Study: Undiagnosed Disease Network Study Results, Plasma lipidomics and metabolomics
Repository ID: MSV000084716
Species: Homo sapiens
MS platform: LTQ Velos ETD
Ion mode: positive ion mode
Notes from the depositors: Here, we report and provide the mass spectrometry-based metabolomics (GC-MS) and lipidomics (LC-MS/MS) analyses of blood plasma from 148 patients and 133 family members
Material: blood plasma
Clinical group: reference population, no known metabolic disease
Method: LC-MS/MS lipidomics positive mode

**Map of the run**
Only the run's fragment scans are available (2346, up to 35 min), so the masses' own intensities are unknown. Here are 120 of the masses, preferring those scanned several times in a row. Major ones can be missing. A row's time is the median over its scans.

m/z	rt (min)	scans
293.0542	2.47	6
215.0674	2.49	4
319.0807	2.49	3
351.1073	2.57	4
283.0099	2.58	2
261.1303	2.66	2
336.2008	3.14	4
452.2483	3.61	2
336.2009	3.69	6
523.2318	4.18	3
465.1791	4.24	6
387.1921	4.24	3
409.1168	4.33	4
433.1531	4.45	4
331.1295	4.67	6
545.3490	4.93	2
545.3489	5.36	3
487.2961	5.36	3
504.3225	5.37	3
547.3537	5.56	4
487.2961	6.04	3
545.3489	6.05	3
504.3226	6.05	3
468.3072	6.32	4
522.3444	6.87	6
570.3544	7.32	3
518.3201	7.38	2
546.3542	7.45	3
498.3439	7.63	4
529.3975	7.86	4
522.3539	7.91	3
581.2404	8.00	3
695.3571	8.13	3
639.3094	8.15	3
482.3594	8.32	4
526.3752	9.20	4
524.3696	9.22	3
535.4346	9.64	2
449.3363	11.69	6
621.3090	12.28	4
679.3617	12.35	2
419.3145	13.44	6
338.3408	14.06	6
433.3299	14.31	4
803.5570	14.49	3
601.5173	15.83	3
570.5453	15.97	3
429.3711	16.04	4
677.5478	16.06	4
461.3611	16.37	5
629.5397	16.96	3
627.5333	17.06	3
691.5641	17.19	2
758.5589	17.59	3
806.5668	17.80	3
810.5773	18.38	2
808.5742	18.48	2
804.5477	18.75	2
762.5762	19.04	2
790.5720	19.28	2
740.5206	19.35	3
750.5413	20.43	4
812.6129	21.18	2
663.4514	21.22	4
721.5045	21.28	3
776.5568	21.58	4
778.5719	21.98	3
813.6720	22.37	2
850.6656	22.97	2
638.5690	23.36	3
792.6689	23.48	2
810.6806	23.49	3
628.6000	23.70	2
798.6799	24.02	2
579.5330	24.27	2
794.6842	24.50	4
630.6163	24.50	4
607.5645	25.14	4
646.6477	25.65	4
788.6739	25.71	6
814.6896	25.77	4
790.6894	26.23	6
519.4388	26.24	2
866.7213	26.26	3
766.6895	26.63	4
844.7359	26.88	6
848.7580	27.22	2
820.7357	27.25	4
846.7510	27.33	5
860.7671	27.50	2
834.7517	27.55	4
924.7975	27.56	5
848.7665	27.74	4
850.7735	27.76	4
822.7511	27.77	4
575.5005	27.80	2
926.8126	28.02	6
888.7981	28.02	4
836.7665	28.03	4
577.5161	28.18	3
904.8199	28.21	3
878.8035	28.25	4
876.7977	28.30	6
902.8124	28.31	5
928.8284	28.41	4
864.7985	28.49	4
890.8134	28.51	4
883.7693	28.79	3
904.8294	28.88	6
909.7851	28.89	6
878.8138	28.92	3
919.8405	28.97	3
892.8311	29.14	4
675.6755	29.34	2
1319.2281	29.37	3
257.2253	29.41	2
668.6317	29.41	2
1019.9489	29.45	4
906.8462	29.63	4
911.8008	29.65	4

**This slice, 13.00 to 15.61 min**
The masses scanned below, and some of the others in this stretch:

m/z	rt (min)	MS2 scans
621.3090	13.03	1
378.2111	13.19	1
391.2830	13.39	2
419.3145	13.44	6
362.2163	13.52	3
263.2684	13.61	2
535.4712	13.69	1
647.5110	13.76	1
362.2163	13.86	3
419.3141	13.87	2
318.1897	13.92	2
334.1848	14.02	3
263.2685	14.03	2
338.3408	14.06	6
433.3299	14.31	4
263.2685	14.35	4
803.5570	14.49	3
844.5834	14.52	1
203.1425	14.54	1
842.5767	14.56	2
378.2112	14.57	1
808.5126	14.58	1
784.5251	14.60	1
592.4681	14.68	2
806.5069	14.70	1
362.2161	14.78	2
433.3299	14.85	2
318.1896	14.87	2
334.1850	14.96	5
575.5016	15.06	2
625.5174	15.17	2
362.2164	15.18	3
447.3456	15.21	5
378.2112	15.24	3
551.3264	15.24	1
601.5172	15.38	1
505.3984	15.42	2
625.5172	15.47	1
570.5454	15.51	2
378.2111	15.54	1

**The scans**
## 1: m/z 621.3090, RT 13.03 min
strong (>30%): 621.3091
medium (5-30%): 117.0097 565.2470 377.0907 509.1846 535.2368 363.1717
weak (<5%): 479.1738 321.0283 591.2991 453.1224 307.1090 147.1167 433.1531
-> Ion C33H51O7P2+, likely [M+H]+ of C33H50O7P2; structure open. This scan alone may not settle the call. (p = 0.88).
Structure candidates for C33H50O7P2 [M+H]+, most likely first:
CC(C)(C)c1ccc(OP2OCC3(CO2)COP(=O)(Oc2ccc(C(C)(C)C)cc2C(C)(C)C)OC3)c(C(C)(C)C)c1 (0.29)
CC(C)(C)c1ccc(OP2(=O)OCC3(CO2)COP(=O)(c2ccc(C(C)(C)C)cc2C(C)(C)C)OC3)c(C(C)(C)C)c1 (in silico) (0.03)
not listed (0.68)
Assigned peaks:
m/z 147.1167 C11H15+
m/z 307.1090 C16H20O4P+
m/z 321.0283 C11H15O7P2+
m/z 363.1717 C20H28O4P+
m/z 377.0907 C15H23O7P2+
m/z 433.1531 C19H31O7P2+
m/z 453.1224 C21H27O7P2+
m/z 479.1738 C24H33O6P2+
m/z 509.1846 C25H35O7P2+
m/z 535.2368 C28H41O6P2+ (loss of C5H10O)
m/z 565.2470 C29H43O7P2+ (loss of C4H8)
m/z 591.2991 C32H49O6P2+ (loss of CH2O)
m/z 621.3091 C33H51O7P2+ precursor

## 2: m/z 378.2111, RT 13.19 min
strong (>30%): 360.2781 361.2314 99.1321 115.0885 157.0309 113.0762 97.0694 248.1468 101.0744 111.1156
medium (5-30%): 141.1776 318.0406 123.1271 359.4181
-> Best ion formula, uncertain: C17H32NO8+. This scan alone may not settle the call.

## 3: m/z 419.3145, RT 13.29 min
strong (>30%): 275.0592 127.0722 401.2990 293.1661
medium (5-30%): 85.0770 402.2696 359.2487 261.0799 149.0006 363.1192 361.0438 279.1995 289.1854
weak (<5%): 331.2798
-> Best ion formula, uncertain: C26H43O4+. Some main peaks are unassigned, so the spectrum may be mixed.

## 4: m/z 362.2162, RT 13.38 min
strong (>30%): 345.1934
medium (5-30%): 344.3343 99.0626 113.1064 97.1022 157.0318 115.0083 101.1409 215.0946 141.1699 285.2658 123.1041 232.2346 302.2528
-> Ion formula C17H32NO7+; adduct and structure open. This scan alone may not settle the call.

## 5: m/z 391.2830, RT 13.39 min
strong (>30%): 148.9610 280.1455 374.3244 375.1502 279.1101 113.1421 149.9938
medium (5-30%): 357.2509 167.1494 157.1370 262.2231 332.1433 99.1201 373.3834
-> Best ion formula, uncertain: C24H39O4+. This scan alone may not settle the call. Some main peaks are unassigned, so the spectrum may be mixed.

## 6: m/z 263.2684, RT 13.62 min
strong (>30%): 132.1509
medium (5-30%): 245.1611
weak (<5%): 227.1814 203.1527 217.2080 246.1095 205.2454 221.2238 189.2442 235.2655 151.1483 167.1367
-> Best ion formula, uncertain: C14H35N2O2+. This scan alone may not settle the call. Some main peaks are unassigned, so the spectrum may be mixed.

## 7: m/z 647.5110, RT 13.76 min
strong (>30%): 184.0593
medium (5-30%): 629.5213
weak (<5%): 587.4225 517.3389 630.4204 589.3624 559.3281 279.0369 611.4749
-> Ion formula C35H72N2O6P+; adduct and structure open. This scan alone may not settle the call.

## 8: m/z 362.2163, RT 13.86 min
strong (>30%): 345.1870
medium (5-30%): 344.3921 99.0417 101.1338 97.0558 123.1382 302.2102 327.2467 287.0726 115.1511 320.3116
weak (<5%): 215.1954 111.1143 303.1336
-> Ion formula C17H32NO7+; adduct and structure open. This scan alone may not settle the call.

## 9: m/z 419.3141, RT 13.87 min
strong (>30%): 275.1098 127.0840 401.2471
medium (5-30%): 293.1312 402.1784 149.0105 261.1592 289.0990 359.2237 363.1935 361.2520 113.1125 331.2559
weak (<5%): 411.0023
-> Best ion formula, uncertain: C26H43O4+. This scan alone may not settle the call. Some main peaks are unassigned, so the spectrum may be mixed.

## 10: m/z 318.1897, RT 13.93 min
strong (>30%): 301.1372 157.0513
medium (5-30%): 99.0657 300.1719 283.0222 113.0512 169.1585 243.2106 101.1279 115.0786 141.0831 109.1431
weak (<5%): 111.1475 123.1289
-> Ion formula C15H28NO6+; adduct and structure open. This scan alone may not settle the call. Some main peaks are unassigned, so the spectrum may be mixed.

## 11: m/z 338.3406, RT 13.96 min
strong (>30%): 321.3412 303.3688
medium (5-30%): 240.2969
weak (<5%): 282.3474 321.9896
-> Best ion formula, uncertain: C22H44NO+.

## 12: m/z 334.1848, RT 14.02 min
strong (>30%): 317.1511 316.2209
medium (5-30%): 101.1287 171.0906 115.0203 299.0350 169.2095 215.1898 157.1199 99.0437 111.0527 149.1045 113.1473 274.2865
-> Best ion formula, uncertain: C15H28NO7+. This scan alone may not settle the call.

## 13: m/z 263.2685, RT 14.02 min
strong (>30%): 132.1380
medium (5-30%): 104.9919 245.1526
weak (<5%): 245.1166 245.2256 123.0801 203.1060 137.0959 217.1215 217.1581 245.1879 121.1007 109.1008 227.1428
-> Best ion formula, uncertain: C14H35N2O2+. (p = 0.74).
Assigned peaks:
m/z 132.1380 C7H18NO+

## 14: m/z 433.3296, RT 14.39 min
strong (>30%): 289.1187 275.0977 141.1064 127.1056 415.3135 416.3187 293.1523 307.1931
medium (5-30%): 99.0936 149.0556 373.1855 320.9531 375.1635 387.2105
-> Best ion formula, uncertain: C27H45O4+. This scan alone may not settle the call. Some main peaks are unassigned, so the spectrum may be mixed.

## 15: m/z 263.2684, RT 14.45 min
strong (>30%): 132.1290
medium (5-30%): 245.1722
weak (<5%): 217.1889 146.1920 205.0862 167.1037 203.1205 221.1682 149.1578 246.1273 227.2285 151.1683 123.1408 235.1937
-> Best ion formula, uncertain: C14H35N2O2+. This scan alone may not settle the call. Some main peaks are unassigned, so the spectrum may be mixed.

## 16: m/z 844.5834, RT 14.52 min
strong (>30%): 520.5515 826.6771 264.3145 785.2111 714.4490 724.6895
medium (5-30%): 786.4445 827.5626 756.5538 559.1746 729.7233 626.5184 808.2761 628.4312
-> Best ion formula, uncertain: C49H83NO8P+. This scan alone may not settle the call.

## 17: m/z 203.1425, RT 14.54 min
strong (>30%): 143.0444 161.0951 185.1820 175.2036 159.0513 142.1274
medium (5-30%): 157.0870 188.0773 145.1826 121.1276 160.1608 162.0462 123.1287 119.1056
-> Losses from the precursor: C3H6 to 161.0951.

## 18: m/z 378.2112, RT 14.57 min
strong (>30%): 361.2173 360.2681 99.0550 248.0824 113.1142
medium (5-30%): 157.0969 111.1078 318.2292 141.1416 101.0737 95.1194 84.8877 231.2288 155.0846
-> Low-mass fragments fit 157.0969 C7H13N2O2+, 155.0846 C12H11+, 99.0550 C4H7N2O+.

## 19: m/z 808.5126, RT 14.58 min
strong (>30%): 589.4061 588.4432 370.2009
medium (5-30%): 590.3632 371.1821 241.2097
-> Best ion formula, uncertain: C48H69N3NaO6+. What was isolated is the M+2 isotope of that ion. (p = 0.61)

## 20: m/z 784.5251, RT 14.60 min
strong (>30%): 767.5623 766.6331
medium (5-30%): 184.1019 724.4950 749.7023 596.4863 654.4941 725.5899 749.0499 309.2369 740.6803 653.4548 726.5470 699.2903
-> Best ion formula, uncertain: C46H75NO7P+. This scan alone may not settle the call. Some main peaks are unassigned, so the spectrum may be mixed.

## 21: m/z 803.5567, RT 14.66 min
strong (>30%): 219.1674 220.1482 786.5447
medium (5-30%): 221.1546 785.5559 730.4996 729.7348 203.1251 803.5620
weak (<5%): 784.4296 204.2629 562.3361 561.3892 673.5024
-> Best ion formula, uncertain: C48H73N4O6+. What was isolated is the M+2 isotope of that ion.

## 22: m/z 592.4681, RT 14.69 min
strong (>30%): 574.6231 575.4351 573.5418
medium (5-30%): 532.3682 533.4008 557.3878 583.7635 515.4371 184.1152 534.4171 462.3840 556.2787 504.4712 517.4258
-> Ion formula C32H67NO6P+; adduct and structure open. This scan alone may not settle the call.

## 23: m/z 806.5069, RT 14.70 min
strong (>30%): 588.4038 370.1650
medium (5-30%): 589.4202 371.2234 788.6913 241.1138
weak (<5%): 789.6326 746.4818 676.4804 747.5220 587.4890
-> Best ion formula, uncertain: C48H69N3NaO6+. This scan alone may not settle the call. (p = 0.60).
Structure candidates for C48H69N3O6 [M+Na]+, most likely first:
Irganox 3114, CC(C)(C)c1cc(Cn2c(=O)n(Cc3cc(C(C)(C)C)c(O)c(C(C)(C)C)c3)c(=O)n(Cc3cc(C(C)(C)C)c(O)c(C(C)(C)C)c3)c2=O)cc(C(C)(C)C)c1O (0.24)
not listed (0.76)
Assigned peaks:
m/z 370.1650 C21H24NO5+
m/z 588.4038 C38H54NO4+

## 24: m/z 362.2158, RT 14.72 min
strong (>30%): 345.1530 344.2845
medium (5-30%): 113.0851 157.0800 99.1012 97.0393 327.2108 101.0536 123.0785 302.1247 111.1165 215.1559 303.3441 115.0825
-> Ion formula C17H32NO7+; adduct and structure open. This scan alone may not settle the call.

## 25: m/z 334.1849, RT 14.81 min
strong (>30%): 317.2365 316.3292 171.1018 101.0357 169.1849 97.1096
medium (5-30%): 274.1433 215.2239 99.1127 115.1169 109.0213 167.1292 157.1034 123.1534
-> Low-mass fragments fit 171.1018 C9H15O3+.

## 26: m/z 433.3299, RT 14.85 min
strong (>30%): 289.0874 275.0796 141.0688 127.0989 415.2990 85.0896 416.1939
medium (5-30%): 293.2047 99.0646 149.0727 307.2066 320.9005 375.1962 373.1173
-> Best ion formula, uncertain: C27H45O4+. This scan alone may not settle the call. Some main peaks are unassigned, so the spectrum may be mixed.

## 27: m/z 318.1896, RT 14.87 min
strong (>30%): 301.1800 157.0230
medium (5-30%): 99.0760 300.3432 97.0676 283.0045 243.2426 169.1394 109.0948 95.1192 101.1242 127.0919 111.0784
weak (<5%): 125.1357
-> Ion formula C15H28NO6+; adduct and structure open. This scan alone may not settle the call. Some main peaks are unassigned, so the spectrum may be mixed.

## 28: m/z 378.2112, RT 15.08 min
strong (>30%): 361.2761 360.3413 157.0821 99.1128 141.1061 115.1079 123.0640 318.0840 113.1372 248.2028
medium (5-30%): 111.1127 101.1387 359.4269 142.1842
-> No annotation.

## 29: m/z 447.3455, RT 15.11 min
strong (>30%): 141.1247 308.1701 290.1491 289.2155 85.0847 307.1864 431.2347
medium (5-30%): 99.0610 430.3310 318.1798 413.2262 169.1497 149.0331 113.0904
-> Best ion formula, uncertain: C28H47O4+. Some main peaks are unassigned, so the spectrum may be mixed.

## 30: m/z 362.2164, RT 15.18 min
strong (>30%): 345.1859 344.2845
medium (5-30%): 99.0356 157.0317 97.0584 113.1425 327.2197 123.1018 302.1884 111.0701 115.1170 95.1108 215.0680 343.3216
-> Ion formula C17H32NO7+; adduct and structure open. This scan alone may not settle the call.

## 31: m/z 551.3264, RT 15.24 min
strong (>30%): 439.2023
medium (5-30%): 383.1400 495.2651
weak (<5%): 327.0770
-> [M+H]+ of C34H47O4P; best candidate, uncertain: bis(2,4-ditert-butylphenyl) phenyl phosphate, CC(C)(C)c1ccc(OP(=O)(Oc2ccccc2)Oc2ccc(C(C)(C)C)cc2C(C)(C)C)c(C(C)(C)C)c1. (p = 0.55). Likely class: Organic phosphoric acids and derivatives.
Structure candidates for C34H47O4P [M+H]+, most likely first:
bis(2,4-ditert-butylphenyl) phenyl phosphate, CC(C)(C)c1ccc(OP(=O)(Oc2ccccc2)Oc2ccc(C(C)(C)C)cc2C(C)(C)C)c(C(C)(C)C)c1 (0.55)
not listed (0.45)
Assigned peaks:
m/z 383.1400 C22H24O4P+
m/z 439.2023 C26H32O4P+
m/z 495.2651 C30H40O4P+ (loss of C4H8)

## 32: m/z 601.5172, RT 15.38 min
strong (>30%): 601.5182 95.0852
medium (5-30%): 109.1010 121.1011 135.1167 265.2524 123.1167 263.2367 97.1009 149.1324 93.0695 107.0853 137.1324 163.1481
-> Ion C39H69O4+, likely [M+H-H2O]+ of C39H70O5; structure open. (p = 0.84).
Assigned peaks:
m/z 93.0695 C7H9+
m/z 95.0852 C7H11+
m/z 97.1009 C7H13+
m/z 107.0853 C8H11+
m/z 109.1010 C8H13+
m/z 121.1011 C9H13+
m/z 123.1167 C9H15+
m/z 135.1167 C10H15+
m/z 137.1324 C10H17+
m/z 149.1324 C11H17+
m/z 163.1481 C12H19+
m/z 263.2367 C18H31O+
m/z 265.2524 C18H33O+
m/z 601.5182 C39H69O4+ precursor

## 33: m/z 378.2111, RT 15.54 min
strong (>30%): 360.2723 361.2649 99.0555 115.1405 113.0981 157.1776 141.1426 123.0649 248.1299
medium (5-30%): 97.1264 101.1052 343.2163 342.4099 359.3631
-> Low-mass fragments fit 123.0649 C4H11O4+, 99.0555 C4H7N2O+.

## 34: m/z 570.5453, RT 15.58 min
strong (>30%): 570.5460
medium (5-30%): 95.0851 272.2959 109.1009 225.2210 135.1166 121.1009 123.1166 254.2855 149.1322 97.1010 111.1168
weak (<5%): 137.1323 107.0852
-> Low-mass fragments fit 149.1322 C11H17+, 137.1323 C10H17+, 135.1166 C10H15+, 123.1166 C9H15+, 121.1009 C9H13+, 111.1168 C8H15+, 109.1009 C8H13+, 107.0852 C8H11+, 97.1010 C7H13+, 95.0851 C7H11+.

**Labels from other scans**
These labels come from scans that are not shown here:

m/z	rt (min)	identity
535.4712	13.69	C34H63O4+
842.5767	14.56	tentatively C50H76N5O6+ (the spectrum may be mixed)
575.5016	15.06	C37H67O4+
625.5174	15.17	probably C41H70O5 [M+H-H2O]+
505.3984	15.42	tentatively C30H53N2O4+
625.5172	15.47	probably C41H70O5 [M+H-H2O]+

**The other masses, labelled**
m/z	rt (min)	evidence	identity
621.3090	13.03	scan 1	probably C33H50O7P2 [M+H]+
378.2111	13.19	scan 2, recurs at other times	tentatively C17H32NO8+ (perhaps background, or a peak's tail)
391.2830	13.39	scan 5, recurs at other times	tentatively C24H39O4+ (the spectrum may be mixed) (perhaps background, or a peak's tail)
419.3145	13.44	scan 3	tentatively C26H43O4+ (the spectrum may be mixed)
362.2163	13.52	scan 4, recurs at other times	probably C17H32NO7+ (perhaps background, or a peak's tail)
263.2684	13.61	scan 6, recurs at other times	tentatively C14H35N2O2+ (the spectrum may be mixed) (perhaps background, or a peak's tail)
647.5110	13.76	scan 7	probably C35H72N2O6P+
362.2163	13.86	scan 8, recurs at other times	probably C17H32NO7+ (perhaps background, or a peak's tail)
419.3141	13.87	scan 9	tentatively C26H43O4+ (the spectrum may be mixed)
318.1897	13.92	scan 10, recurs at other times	probably C15H28NO6+ (the spectrum may be mixed) (perhaps background, or a peak's tail)
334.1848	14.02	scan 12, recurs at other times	tentatively C15H28NO7+ (perhaps background, or a peak's tail)
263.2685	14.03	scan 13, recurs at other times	tentatively C14H35N2O2+ (perhaps background, or a peak's tail)
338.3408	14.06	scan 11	tentatively C22H44NO+
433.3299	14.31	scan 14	tentatively C27H45O4+ (the spectrum may be mixed)
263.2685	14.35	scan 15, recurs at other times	tentatively C14H35N2O2+ (the spectrum may be mixed) (perhaps background, or a peak's tail)
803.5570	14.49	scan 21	perhaps an isotope peak of C48H73N4O6+
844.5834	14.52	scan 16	tentatively C49H83NO8P+
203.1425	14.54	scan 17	unassigned
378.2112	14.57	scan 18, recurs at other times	unassigned (perhaps background, or a peak's tail)
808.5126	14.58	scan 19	perhaps an isotope peak of C48H69N3NaO6+
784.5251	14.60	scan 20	tentatively C46H75NO7P+ (the spectrum may be mixed)
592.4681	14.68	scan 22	probably C32H67NO6P+
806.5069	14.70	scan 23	tentatively C48H69N3NaO6+
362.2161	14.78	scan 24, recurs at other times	probably C17H32NO7+ (perhaps background, or a peak's tail)
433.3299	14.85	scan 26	tentatively C27H45O4+ (the spectrum may be mixed)
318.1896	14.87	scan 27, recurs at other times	probably C15H28NO6+ (the spectrum may be mixed) (perhaps background, or a peak's tail)
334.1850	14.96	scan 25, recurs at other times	unassigned (perhaps background, or a peak's tail)
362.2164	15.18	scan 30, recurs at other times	probably C17H32NO7+ (perhaps background, or a peak's tail)
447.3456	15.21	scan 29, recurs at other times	tentatively C28H47O4+ (the spectrum may be mixed) (perhaps background, or a peak's tail)
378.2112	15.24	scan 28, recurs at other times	unassigned (perhaps background, or a peak's tail)
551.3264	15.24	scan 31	tentatively bis(2,4-ditert-butylphenyl) phenyl phosphate, C34H47O4P [M+H]+, usually a lab contaminant
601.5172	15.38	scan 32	probably C39H70O5 [M+H-H2O]+
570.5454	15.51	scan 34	unassigned
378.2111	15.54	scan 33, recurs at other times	unassigned (perhaps background, or a peak's tail)